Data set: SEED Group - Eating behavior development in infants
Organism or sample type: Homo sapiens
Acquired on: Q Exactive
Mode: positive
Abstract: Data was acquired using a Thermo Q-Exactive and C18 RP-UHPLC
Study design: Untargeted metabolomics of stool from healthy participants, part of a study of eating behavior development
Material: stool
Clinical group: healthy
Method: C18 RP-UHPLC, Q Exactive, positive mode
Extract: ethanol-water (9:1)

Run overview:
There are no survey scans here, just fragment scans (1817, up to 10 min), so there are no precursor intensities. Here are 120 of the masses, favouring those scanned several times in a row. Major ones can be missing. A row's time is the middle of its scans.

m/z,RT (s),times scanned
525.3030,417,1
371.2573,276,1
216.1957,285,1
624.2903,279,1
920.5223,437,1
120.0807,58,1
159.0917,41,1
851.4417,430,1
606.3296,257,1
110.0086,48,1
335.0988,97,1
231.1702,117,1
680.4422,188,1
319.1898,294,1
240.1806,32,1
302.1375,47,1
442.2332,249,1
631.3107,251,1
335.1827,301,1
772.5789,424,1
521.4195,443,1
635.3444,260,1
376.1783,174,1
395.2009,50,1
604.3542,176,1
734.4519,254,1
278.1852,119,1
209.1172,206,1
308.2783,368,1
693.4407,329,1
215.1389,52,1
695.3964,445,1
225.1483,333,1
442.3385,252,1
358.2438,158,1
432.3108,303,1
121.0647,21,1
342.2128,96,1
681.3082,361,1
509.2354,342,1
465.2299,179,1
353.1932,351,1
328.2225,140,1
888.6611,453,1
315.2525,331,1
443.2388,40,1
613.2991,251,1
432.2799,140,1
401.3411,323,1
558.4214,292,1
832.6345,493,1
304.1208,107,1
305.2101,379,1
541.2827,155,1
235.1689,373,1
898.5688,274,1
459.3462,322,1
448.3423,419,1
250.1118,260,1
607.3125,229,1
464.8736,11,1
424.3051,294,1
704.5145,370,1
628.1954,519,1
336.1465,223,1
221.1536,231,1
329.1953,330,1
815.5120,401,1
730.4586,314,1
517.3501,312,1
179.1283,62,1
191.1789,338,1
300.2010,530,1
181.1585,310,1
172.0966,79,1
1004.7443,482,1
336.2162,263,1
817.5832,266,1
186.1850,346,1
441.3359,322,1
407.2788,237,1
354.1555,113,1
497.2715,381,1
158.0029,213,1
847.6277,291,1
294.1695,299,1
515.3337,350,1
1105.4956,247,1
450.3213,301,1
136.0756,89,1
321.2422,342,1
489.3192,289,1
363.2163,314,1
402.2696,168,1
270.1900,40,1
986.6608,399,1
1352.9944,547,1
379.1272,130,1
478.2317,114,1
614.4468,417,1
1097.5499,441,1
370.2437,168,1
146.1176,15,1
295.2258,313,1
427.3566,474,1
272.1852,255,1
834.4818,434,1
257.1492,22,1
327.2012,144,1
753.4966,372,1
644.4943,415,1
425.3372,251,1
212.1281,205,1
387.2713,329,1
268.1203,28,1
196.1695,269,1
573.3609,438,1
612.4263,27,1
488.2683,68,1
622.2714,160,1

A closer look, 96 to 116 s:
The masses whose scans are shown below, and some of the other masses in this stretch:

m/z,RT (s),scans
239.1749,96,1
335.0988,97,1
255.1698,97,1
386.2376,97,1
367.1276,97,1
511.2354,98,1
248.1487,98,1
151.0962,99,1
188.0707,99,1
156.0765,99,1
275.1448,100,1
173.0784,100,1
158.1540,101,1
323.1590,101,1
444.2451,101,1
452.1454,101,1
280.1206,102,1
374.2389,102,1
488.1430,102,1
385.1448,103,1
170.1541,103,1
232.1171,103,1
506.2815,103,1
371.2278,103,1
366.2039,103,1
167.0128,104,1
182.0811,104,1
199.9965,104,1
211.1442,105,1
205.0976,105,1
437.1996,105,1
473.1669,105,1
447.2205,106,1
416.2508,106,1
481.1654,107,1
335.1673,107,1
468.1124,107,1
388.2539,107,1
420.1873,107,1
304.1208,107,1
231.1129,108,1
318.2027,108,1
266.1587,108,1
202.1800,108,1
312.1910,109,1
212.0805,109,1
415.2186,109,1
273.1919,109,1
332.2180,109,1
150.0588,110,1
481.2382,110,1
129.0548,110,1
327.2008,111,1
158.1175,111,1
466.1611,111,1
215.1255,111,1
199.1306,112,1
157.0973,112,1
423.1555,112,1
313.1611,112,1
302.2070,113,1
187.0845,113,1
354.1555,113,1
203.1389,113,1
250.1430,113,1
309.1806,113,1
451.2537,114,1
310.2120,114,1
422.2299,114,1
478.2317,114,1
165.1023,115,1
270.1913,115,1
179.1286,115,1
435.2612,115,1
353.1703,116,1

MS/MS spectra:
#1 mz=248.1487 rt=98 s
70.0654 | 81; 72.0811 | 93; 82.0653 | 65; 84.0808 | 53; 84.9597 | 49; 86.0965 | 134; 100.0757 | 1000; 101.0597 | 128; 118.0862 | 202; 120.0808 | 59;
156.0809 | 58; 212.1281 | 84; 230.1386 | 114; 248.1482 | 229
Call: Ion C11H22NO5+, likely [M+H]+ of C11H21NO5; structure open.
Fragment ions:
248.1482 precursor
230.1386 C11H20NO4+ (H2O lost)
212.1281 C11H18NO3+ (2 H2O lost)
120.0808 C8H10N+
118.0862 C5H12NO2+
101.0597 C5H9O2+
100.0757 C5H10NO+
86.0965 C5H12N+
84.0808 C5H10N+
82.0653 C5H8N+
72.0811 C4H10N+
70.0654 C4H8N+
Possible structures for C11H21NO5 [M+H]+ (probability):
0.14 5-[(2,4-dihydroxy-3,3-dimethylbutanoyl)amino]pentanoic acid, CC(C)(CO)C(O)C(=O)NCCCCC(=O)O (in silico)
0.03 CC(O)C(=O)CCNC(=O)C(O)C(C)(C)CO
0.83 not listed

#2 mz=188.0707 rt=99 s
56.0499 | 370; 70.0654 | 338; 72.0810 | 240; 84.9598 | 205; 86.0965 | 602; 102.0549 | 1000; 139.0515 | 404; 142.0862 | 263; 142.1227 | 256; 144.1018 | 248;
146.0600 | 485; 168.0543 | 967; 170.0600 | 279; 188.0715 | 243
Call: Best ion formula, uncertain: C11H10NO2+.

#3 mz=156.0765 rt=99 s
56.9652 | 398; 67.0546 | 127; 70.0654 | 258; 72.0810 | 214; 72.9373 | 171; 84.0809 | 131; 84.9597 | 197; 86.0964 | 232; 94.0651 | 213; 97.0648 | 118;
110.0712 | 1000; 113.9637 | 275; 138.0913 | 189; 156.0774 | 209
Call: Ion C6H10N3O2+, likely [M+H]+ of C6H9N3O2; structure open.

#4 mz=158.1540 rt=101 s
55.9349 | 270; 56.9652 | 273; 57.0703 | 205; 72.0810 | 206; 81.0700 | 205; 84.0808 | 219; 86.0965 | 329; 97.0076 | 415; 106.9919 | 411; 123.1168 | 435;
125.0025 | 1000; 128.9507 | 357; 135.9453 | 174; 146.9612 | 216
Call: Best ion formula, uncertain: C9H20NO+. Much of the strong signal is not assigned to this ion.

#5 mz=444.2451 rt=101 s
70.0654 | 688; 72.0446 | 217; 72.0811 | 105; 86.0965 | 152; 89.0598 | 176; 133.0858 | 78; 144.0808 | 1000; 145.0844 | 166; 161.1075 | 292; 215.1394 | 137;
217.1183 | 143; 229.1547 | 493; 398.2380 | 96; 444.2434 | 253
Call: Ion C19H34N5O7+, likely [M+H]+ of C19H33N5O7; structure open.
Fragment ions:
444.2434 precursor
398.2380 C18H32N5O5+ (CH2O2 lost)
229.1547 C11H21N2O3+
217.1183 C9H17N2O4+
215.1394 C10H19N2O3+
161.1075 C10H13N2+
144.0808 C10H10N+
133.0858 C6H13O3+
89.0598 C4H9O2+
86.0965 C5H12N+
72.0811 C4H10N+
72.0446 C3H6NO+
70.0654 C4H8N+

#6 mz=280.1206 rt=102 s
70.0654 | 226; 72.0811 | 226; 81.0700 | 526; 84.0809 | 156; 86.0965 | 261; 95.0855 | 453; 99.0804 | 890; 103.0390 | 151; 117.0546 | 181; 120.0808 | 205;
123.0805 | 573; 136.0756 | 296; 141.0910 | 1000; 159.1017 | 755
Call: Best ion formula, uncertain: C11H22NO5S+.
Fragment ions:
159.1017 C8H15O3+
141.0910 C8H13O2+
136.0756 C8H10NO+
123.0805 C8H11O+
120.0808 C8H10N+
117.0546 C5H9O3+
103.0390 C4H7O3+
99.0804 C6H11O+
95.0855 C7H11+
86.0965 C5H12N+
84.0809 C5H10N+
81.0700 C6H9+
72.0811 C4H10N+
70.0654 C4H8N+
Possible structures for C11H21NO5S [M+H]+ (probability):
0.08 CCCC(O)CC(CC(=O)O)SCC(N)C(=O)O (in silico)
0.03 CCCCC(O)C(CC(=O)O)SCC(N)C(=O)O (in silico)
0.89 not listed

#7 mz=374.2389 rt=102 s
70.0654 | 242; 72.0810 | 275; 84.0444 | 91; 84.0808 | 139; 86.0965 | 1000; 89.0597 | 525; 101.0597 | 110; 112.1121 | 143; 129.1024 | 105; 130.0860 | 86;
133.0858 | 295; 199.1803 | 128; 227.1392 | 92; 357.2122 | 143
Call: Ion formula C15H36NO9+; adduct and structure open.
Fragment ions:
357.2122 C15H33O9+ (NH3 lost)
133.0858 C6H13O3+
101.0597 C5H9O2+
89.0597 C4H9O2+

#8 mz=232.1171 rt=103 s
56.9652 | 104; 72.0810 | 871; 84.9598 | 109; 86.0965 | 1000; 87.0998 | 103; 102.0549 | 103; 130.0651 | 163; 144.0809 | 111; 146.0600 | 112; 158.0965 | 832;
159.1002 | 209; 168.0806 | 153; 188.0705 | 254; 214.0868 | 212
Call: Best ion formula, uncertain: C10H18NO5+. Likely class: Carboxylic acids and derivatives.
Fragment ions:
146.0600 C9H8NO+
130.0651 C9H8N+
102.0549 C4H8NO2+
86.0965 C5H12N+
72.0810 C4H10N+

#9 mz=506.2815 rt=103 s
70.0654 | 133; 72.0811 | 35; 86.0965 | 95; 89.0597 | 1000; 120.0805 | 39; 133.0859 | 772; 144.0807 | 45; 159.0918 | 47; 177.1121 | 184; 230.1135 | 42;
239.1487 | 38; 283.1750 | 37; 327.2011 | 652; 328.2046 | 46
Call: Ion C20H44NO13+, likely [M+NH4]+ of C20H40O13; structure open. Likely class: Organooxygen compounds.
Fragment ions:
327.2011 C14H31O8+
177.1121 C8H17O4+
133.0859 C6H13O3+
89.0597 C4H9O2+
Possible structures for C20H40O13 [M+NH4]+ (probability):
0.20 OCCOCCOCCOCCOCCOCCOCCOC1OC(CO)C(O)C(O)C1O (in silico)
0.80 not listed

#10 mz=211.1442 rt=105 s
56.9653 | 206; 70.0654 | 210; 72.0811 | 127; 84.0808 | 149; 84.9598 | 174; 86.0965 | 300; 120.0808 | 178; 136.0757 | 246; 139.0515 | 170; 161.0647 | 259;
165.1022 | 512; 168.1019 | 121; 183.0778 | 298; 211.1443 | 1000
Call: Ion formula C11H19N2O2+; adduct and structure open.
Fragment ions:
211.1443 precursor
168.1019 C9H14NO2+ (C2H5N lost)
165.1022 C9H13N2O+ (C2H6O lost)
136.0757 C8H10NO+ (C3H9NO lost)
120.0808 C8H10N+ (C3H9NO2 lost)
86.0965 C5H12N+
84.0808 C5H10N+
72.0811 C4H10N+
70.0654 C4H8N+

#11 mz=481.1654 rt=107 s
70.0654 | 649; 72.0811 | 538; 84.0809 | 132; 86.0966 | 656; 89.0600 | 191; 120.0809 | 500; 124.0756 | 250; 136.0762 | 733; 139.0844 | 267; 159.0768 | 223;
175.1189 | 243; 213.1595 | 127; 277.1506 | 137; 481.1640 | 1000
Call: Small ions: 159.0768 C6H11N2O3+, 136.0762 C8H10NO+, 124.0756 C7H10NO+, 120.0809 C8H10N+, 89.0600 C4H9O2+, 86.0966 C5H12N+, 84.0809 C5H10N+, 72.0811 C4H10N+, 70.0654 C4H8N+.

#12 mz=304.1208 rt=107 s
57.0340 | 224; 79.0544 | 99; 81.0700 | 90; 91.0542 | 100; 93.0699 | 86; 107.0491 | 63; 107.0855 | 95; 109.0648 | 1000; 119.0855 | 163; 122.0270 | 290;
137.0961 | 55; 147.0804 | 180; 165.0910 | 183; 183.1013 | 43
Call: Ion C13H22NO5S+, likely [M+H]+ of C13H21NO5S; structure open.
Fragment ions:
183.1013 C10H15O3+
165.0910 C10H13O2+
147.0804 C10H11O+
137.0961 C9H13O+
122.0270 C3H8NO2S+
119.0855 C9H11+
109.0648 C7H9O+
107.0855 C8H11+
107.0491 C7H7O+
93.0699 C7H9+
91.0542 C7H7+
81.0700 C6H9+
79.0544 C6H7+
57.0340 C3H5O+

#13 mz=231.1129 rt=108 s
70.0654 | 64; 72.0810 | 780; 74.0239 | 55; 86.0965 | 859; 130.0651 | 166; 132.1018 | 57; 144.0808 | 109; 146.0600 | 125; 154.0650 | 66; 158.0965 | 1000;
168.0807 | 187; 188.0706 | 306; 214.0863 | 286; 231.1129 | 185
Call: Level 3: C13H14N2O2 | [M+H]+ | Tetrahydroharman-3-carboxylic acid or isomer | CC1NC(C(=O)O)Cc2c1[nH]c1ccccc21. (Harmala alkaloids).
Fragment ions:
231.1129 precursor
214.0863 C13H12NO2+ (NH3 lost)
188.0706 C11H10NO2+ (C2H5N lost)
168.0807 C12H10N+ (CH5NO2 lost)
158.0965 C11H12N+ (C2H3NO2 lost)
154.0650 C11H8N+ (C2H7NO2 lost)
146.0600 C9H8NO+ (C4H7NO lost)
144.0808 C10H10N+ (C3H5NO2 lost)
130.0651 C9H8N+
74.0239 C2H4NO2+

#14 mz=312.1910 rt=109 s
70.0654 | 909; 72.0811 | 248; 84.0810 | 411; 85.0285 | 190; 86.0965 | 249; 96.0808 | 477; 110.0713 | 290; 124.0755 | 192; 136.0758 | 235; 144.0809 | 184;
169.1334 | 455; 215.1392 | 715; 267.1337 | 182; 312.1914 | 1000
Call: Best ion formula, uncertain: C15H26N3O4+.
Fragment ions:
312.1914 precursor
267.1337 C13H19N2O4+ (C2H7N lost)
215.1392 C10H19N2O3+ (C5H7NO lost)
169.1334 C9H17N2O+
144.0809 C10H10N+
136.0758 C8H10NO+
124.0755 C7H10NO+
110.0713 C5H8N3+
96.0808 C6H10N+
86.0965 C5H12N+
85.0285 C4H5O2+
84.0810 C5H10N+
72.0811 C4H10N+
70.0654 C4H8N+

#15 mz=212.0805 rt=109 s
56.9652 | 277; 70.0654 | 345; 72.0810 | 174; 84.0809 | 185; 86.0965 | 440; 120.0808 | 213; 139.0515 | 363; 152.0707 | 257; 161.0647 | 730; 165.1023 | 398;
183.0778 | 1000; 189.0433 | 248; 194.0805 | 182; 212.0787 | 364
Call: Small ions: 152.0707 C8H10NO2+, 120.0808 C8H10N+, 72.0810 C4H10N+, 70.0654 C4H8N+.

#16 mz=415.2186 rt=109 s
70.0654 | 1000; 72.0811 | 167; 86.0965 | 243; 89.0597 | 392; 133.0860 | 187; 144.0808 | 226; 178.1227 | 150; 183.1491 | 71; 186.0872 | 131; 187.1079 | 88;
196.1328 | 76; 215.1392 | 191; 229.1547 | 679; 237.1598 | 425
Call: Ion C18H31N4O7+, likely [M+H]+ of C18H30N4O7; structure open. This scan alone may not settle the call.
Fragment ions:
237.1598 C13H21N2O2+
229.1547 C11H21N2O3+
215.1392 C10H19N2O3+
196.1328 C11H18NO2+
187.1079 C8H15N2O3+
186.0872 C7H12N3O3+
183.1491 C10H19N2O+
178.1227 C11H16NO+
144.0808 C10H10N+
133.0860 C6H13O3+
89.0597 C4H9O2+
86.0965 C5H12N+
72.0811 C4H10N+
70.0654 C4H8N+

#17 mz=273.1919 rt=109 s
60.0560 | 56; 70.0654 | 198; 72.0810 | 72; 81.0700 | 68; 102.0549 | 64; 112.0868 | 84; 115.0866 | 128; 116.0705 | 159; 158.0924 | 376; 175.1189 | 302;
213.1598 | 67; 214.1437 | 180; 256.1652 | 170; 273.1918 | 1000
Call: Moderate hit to Arg-C6:0, CCCCCC(=O)NC(CCCNC(=N)N)C(=O)O; C12H24N4O3 as [M+H]+. The formula is firmer than the structure.
Fragment ions:
273.1918 precursor
256.1652 C12H22N3O3+ (NH3 lost)
214.1437 C11H20NO3+ (CH5N3 lost)
213.1598 C11H21N2O2+ (CH4N2O lost)
175.1189 C6H15N4O2+ (C6H10O lost)
158.0924 C6H12N3O2+
116.0705 C5H10NO2+
115.0866 C5H11N2O+
112.0868 C5H10N3+

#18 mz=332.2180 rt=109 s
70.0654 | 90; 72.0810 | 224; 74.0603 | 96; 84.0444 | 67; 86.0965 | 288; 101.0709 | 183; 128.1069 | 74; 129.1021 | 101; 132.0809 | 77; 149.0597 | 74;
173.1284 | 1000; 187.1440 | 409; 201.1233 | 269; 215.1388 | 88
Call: Ion C15H30N3O5+, likely [M+H]+ of C15H29N3O5; structure open.
Fragment ions:
215.1388 C10H19N2O3+
201.1233 C9H17N2O3+
187.1440 C9H19N2O2+
173.1284 C8H17N2O2+
149.0597 C9H9O2+
132.0809 C9H10N+
129.1021 C6H13N2O+
128.1069 C7H14NO+
101.0709 C4H9N2O+
86.0965 C5H12N+
84.0444 C4H6NO+
74.0603 C3H8NO+
72.0810 C4H10N+
70.0654 C4H8N+
Possible structures for C15H29N3O5 [M+H]+ (probability):
0.20 Thr-Val-Leu, CC(C)CC(NC(=O)C(NC(=O)C(N)C(C)O)C(C)C)C(=O)O
0.14 Thr-Val-Ile, CCC(C)C(NC(=O)C(NC(=O)C(N)C(C)O)C(C)C)C(=O)O
0.66 not listed

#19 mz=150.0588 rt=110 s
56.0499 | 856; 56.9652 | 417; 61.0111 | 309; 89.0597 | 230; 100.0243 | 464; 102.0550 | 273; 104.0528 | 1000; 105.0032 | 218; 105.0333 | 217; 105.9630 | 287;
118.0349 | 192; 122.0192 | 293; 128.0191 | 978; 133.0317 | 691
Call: [M+H]+ of C5H11NO2S; probably Methionine, CSCCC(N)C(=O)O or a near isomer. Likely class: Carboxylic acids and derivatives.
Fragment ions:
133.0317 C5H9O2S+ (NH3 lost)
104.0528 C4H10NS+ (CH2O2 lost)
102.0550 C4H8NO2+ (CH4S lost)
89.0597 C4H9O2+ (CH3NS lost)
61.0111 C2H5S+ (C3H7NO2 lost)
56.0499 C3H6N+ (C2H6O2S lost)
Possible structures for C5H11NO2S [M+H]+ (probability):
0.47 Methionine, CSCCC(N)C(=O)O
0.53 not listed

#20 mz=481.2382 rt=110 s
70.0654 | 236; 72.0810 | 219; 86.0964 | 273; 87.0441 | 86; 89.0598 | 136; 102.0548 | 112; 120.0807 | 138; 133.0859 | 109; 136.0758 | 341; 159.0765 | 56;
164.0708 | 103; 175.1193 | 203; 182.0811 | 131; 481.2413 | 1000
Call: Small ions: 159.0765 C6H11N2O3+, 136.0758 C8H10NO+, 133.0859 C6H13O3+, 120.0807 C8H10N+, 102.0548 C4H8NO2+, 89.0598 C4H9O2+, 87.0441 C4H7O2+, 86.0964 C5H12N+, 72.0810 C4H10N+, 70.0654 C4H8N+.

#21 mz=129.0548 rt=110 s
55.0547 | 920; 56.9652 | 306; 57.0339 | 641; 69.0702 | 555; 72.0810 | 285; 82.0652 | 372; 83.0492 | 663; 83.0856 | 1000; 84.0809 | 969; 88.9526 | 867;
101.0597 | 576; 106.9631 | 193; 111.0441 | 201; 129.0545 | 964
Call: Neutral losses: H2O to 111.0441, CO to 101.0597, CH2O2 to 83.0492, C2H2O3 to 55.0547. Small ions: 111.0441 C6H7O2+, 101.0597 C5H9O2+, 83.0492 C5H7O+, 69.0702 C5H9+, 57.0339 C3H5O+, 55.0547 C4H7+.

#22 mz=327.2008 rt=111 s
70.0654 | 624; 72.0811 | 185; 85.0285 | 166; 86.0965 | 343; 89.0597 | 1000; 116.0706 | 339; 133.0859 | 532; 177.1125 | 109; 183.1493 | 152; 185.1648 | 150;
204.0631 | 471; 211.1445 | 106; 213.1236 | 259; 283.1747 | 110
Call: Small ions: 133.0859 C6H13O3+, 116.0706 C5H10NO2+, 89.0597 C4H9O2+, 86.0965 C5H12N+, 85.0285 C4H5O2+, 72.0811 C4H10N+, 70.0654 C4H8N+.

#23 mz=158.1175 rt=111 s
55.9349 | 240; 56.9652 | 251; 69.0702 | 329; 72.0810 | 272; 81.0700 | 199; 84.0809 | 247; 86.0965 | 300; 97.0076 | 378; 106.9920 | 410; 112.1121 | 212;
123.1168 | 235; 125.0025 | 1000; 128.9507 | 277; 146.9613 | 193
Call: Best ion formula, uncertain: C8H16NO2+. Much of the strong signal is not assigned to this ion.

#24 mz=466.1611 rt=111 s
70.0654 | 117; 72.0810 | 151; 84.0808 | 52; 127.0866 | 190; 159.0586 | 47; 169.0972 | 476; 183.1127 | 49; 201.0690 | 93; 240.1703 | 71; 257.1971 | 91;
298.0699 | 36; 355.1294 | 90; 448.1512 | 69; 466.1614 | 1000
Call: Neutral losses: H2O to 448.1512. Ranked ion formulas (unconfirmed): C24H24N3O7+, score 0.52; C19H29N3NaO7S+, score 0.13. The first would be C24H23N3O7 as [M+H]+. If C24H24N3O7+: fragments: 448.1512 C24H22N3O6+, 355.1294 C19H19N2O5+, 298.0699 C16H12NO5+, 201.0690 C16H9+, 183.1127 C9H15N2O2+, 169.0972 C8H13N2O2+, 127.0866 C6H11N2O+, 84.0808 C5H10N+, 72.0810 C4H10N+, 70.0654 C4H8N+.

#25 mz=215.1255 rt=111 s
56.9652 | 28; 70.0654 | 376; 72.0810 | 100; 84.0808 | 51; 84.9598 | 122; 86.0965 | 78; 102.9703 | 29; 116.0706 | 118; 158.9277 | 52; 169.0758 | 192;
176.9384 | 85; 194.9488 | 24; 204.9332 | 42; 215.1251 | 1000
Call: Reads as inorganic or metal-containing ion. This scan alone may not settle the call.

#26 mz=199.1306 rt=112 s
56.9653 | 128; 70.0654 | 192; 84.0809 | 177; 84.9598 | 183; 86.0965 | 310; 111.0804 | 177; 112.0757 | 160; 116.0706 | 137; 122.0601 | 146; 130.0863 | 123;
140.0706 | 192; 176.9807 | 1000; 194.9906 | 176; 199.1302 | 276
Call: Small ions: 140.0706 C7H10NO2+, 130.0863 C6H12NO2+.

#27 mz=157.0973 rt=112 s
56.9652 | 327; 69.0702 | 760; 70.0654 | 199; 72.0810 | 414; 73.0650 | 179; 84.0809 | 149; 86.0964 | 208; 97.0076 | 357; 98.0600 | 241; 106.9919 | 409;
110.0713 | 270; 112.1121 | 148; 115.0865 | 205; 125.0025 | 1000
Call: Best ion formula, uncertain: C7H13N2O2+.
Fragment ions:
115.0865 C5H11N2O+ (C2H2O lost)
98.0600 C5H8NO+ (C2H5NO lost)
86.0964 C5H12N+ (C2HNO2 lost)
84.0809 C5H10N+ (C2H3NO2 lost)
73.0650 C4H9O+ (C3H4N2O lost)
72.0810 C4H10N+ (C3H3NO2 lost)
70.0654 C4H8N+ (C3H5NO2 lost)
69.0702 C5H9+ (C2H4N2O2 lost)

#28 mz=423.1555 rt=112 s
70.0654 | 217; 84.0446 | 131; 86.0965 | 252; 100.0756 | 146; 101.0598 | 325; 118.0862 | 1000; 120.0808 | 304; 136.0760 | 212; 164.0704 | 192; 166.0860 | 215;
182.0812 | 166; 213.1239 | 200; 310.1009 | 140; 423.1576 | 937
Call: Small ions: 136.0760 C8H10NO+, 120.0808 C8H10N+, 118.0862 C5H12NO2+, 101.0598 C5H9O2+, 100.0756 C5H10NO+, 86.0965 C5H12N+, 84.0446 C4H6NO+, 70.0654 C4H8N+. Ranked ion formulas (unconfirmed): C23H23N2O6+, score 0.21.

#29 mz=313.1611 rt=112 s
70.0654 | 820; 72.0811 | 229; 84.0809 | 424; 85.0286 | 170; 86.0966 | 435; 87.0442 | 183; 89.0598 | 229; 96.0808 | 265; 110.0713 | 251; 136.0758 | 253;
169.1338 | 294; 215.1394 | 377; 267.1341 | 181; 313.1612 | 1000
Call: Small ions: 110.0713 C5H8N3+, 96.0808 C6H10N+, 89.0598 C4H9O2+, 87.0442 C4H7O2+, 86.0966 C5H12N+, 85.0286 C4H5O2+, 84.0809 C5H10N+, 72.0811 C4H10N+, 70.0654 C4H8N+. Ranked ion formulas (unconfirmed): C12H21N6O4+, score 0.23.

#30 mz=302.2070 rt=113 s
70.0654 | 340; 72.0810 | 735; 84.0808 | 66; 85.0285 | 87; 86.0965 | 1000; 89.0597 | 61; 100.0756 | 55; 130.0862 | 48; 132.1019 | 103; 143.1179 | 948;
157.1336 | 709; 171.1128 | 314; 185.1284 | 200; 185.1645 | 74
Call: Ion C14H28N3O4+, likely [M+H]+ of C14H27N3O4; structure open.
Fragment ions:
185.1645 C10H21N2O+
185.1284 C9H17N2O2+
171.1128 C8H15N2O2+
157.1336 C8H17N2O+
143.1179 C7H15N2O+
132.1019 C6H14NO2+
130.0862 C6H12NO2+
100.0756 C5H10NO+
86.0965 C5H12N+
85.0285 C4H5O2+
84.0808 C5H10N+
72.0810 C4H10N+
70.0654 C4H8N+
Possible structures for C14H27N3O4 [M+H]+ (probability):
0.17 Ala-Val-Ile, CCC(C)C(NC(=O)C(NC(=O)C(C)N)C(C)C)C(=O)O
0.12 Ala-Val-Leu, CC(C)CC(NC(=O)C(NC(=O)C(C)N)C(C)C)C(=O)O
0.71 not listed

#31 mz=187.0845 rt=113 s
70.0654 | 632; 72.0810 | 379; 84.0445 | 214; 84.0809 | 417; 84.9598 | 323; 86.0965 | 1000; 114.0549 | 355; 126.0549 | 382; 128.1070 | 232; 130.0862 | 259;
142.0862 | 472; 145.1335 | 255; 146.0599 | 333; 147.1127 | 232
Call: Small ions: 142.0862 C7H12NO2+, 130.0862 C6H12NO2+, 126.0549 C6H8NO2+, 114.0549 C5H8NO2+, 84.0809 C5H10N+, 84.0445 C4H6NO+, 72.0810 C4H10N+, 70.0654 C4H8N+.

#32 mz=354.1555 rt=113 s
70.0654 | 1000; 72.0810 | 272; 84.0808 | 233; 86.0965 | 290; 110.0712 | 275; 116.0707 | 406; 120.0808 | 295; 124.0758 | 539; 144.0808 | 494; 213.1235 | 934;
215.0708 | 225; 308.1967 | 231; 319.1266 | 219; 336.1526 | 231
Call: Small ions: 144.0808 C10H10N+, 124.0758 C7H10NO+, 120.0808 C8H10N+, 116.0707 C5H10NO2+, 110.0712 C5H8N3+, 86.0965 C5H12N+, 84.0808 C5H10N+, 72.0810 C4H10N+, 70.0654 C4H8N+. Ranked ion formulas (unconfirmed): C18H20N5O3+, score 0.37.

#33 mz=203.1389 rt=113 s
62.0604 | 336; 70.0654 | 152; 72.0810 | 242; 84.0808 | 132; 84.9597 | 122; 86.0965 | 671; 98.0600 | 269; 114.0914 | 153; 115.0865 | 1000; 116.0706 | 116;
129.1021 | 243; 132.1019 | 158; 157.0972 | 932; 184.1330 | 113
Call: Ion formula C9H19N2O3+; adduct and structure open. Likely class: Carboxylic acids and derivatives.
Fragment ions:
157.0972 C7H13N2O2+ (C2H6O lost)
132.1019 C6H14NO2+ (C3H5NO lost)
129.1021 C6H13N2O+ (C3H6O2 lost)
116.0706 C5H10NO2+ (C4H9NO lost)
115.0865 C5H11N2O+ (C4H8O2 lost)
114.0914 C6H12NO+ (C3H7NO2 lost)
98.0600 C5H8NO+
86.0965 C5H12N+
84.0808 C5H10N+
72.0810 C4H10N+
70.0654 C4H8N+
62.0604 C2H8NO+

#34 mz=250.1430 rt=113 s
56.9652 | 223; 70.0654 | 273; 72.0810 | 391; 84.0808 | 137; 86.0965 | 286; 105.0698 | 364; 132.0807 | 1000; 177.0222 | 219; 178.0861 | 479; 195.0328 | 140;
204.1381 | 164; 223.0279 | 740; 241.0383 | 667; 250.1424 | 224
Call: Best ion formula, uncertain: C14H20NO3+.
Fragment ions:
250.1424 precursor
204.1381 C13H18NO+ (CH2O2 lost)
178.0861 C10H12NO2+ (C4H8O lost)
132.0807 C9H10N+
105.0698 C8H9+
86.0965 C5H12N+
84.0808 C5H10N+
72.0810 C4H10N+
70.0654 C4H8N+

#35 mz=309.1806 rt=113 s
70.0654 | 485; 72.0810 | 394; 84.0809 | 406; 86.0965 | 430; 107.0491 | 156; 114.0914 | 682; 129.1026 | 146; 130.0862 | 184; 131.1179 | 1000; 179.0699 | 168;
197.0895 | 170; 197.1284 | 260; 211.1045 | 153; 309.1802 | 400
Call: Best ion formula, uncertain: C16H25N2O4+.
Fragment ions:
309.1802 precursor
197.1284 C10H17N2O2+
179.0699 C10H11O3+
131.1179 C6H15N2O+
130.0862 C6H12NO2+
129.1026 C6H13N2O+
114.0914 C6H12NO+
107.0491 C7H7O+
86.0965 C5H12N+
84.0809 C5H10N+
72.0810 C4H10N+
70.0654 C4H8N+

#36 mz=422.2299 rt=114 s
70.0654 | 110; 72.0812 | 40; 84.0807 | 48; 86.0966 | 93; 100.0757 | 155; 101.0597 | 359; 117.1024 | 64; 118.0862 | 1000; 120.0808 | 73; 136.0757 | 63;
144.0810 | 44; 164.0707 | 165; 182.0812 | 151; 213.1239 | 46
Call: Small ions: 136.0757 C8H10NO+, 120.0808 C8H10N+, 118.0862 C5H12NO2+, 117.1024 C5H13N2O+, 101.0597 C5H9O2+, 100.0757 C5H10NO+, 86.0966 C5H12N+, 70.0654 C4H8N+.

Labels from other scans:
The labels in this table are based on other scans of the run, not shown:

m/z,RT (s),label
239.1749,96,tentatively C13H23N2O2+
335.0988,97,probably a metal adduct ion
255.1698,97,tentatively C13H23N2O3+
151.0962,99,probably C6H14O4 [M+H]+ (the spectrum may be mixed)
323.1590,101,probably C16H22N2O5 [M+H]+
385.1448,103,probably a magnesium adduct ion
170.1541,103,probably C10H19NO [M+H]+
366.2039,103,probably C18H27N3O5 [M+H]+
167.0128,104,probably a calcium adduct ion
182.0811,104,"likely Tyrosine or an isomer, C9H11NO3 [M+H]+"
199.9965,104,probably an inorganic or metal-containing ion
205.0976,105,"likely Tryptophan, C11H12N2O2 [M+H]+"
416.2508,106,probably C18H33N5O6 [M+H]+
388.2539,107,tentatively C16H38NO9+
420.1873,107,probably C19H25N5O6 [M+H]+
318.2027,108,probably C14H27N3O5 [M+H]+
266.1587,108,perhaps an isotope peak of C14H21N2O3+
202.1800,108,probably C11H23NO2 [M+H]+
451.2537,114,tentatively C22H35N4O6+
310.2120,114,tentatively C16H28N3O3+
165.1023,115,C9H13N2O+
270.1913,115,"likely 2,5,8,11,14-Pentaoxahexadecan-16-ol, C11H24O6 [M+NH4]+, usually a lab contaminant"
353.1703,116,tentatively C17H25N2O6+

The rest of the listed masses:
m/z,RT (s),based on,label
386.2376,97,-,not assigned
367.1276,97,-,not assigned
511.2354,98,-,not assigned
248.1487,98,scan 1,probably C11H21NO5 [M+H]+
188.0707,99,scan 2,tentatively C11H10NO2+
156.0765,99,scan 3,probably C6H9N3O2 [M+H]+
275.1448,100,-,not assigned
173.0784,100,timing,probably [M+Na]+ of the molecule that gives 151.0962 (C6H14O4)
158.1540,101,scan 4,tentatively C9H20NO+ (the spectrum may be mixed)
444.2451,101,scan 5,probably C19H33N5O7 [M+H]+
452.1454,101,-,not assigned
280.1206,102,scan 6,tentatively C11H22NO5S+
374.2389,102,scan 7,C15H36NO9+
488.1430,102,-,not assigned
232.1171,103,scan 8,tentatively C10H18NO5+
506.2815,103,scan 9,probably C20H40O13 [M+NH4]+
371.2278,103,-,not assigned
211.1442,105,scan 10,C11H19N2O2+
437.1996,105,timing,probably [M+Na]+ of the molecule that gives 415.2186 (C18H30N4O7)
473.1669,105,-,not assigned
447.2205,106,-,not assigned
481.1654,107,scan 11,not assigned
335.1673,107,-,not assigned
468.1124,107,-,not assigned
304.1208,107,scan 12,probably C13H21NO5S [M+H]+
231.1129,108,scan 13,"tentatively Tetrahydroharman-3-carboxylic acid or an isomer, C13H14N2O2 [M+H]+"
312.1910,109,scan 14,tentatively C15H26N3O4+
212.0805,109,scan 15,not assigned
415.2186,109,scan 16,probably C18H30N4O7 [M+H]+
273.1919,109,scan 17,"tentatively Arg-C6:0 or an isomer, C12H24N4O3 [M+H]+"
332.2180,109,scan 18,probably C15H29N3O5 [M+H]+
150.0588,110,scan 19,"likely Methionine or an isomer, C5H11NO2S [M+H]+"
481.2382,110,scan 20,not assigned
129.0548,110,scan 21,not assigned
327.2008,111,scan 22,not assigned
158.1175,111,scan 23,tentatively C8H16NO2+ (the spectrum may be mixed)
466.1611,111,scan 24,not assigned
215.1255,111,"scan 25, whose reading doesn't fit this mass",not assigned
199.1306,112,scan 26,not assigned
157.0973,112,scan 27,tentatively C7H13N2O2+
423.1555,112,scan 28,not assigned
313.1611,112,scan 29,not assigned
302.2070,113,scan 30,probably C14H27N3O4 [M+H]+
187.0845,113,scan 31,not assigned
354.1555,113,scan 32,not assigned
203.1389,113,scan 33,C9H19N2O3+
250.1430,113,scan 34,tentatively C14H20NO3+
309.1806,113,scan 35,tentatively C16H25N2O4+
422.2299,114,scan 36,not assigned
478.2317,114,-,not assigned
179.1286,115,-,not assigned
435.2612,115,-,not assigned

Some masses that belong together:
- At 99 s, 2 masses probably come from one molecule, C6H14O4: 151.0962 [M+H]+ and 173.0784 [M+Na]+.
- At 109 s, 2 masses probably come from one molecule, C18H30N4O7: 415.2186 [M+H]+ and 437.1996 [M+Na]+.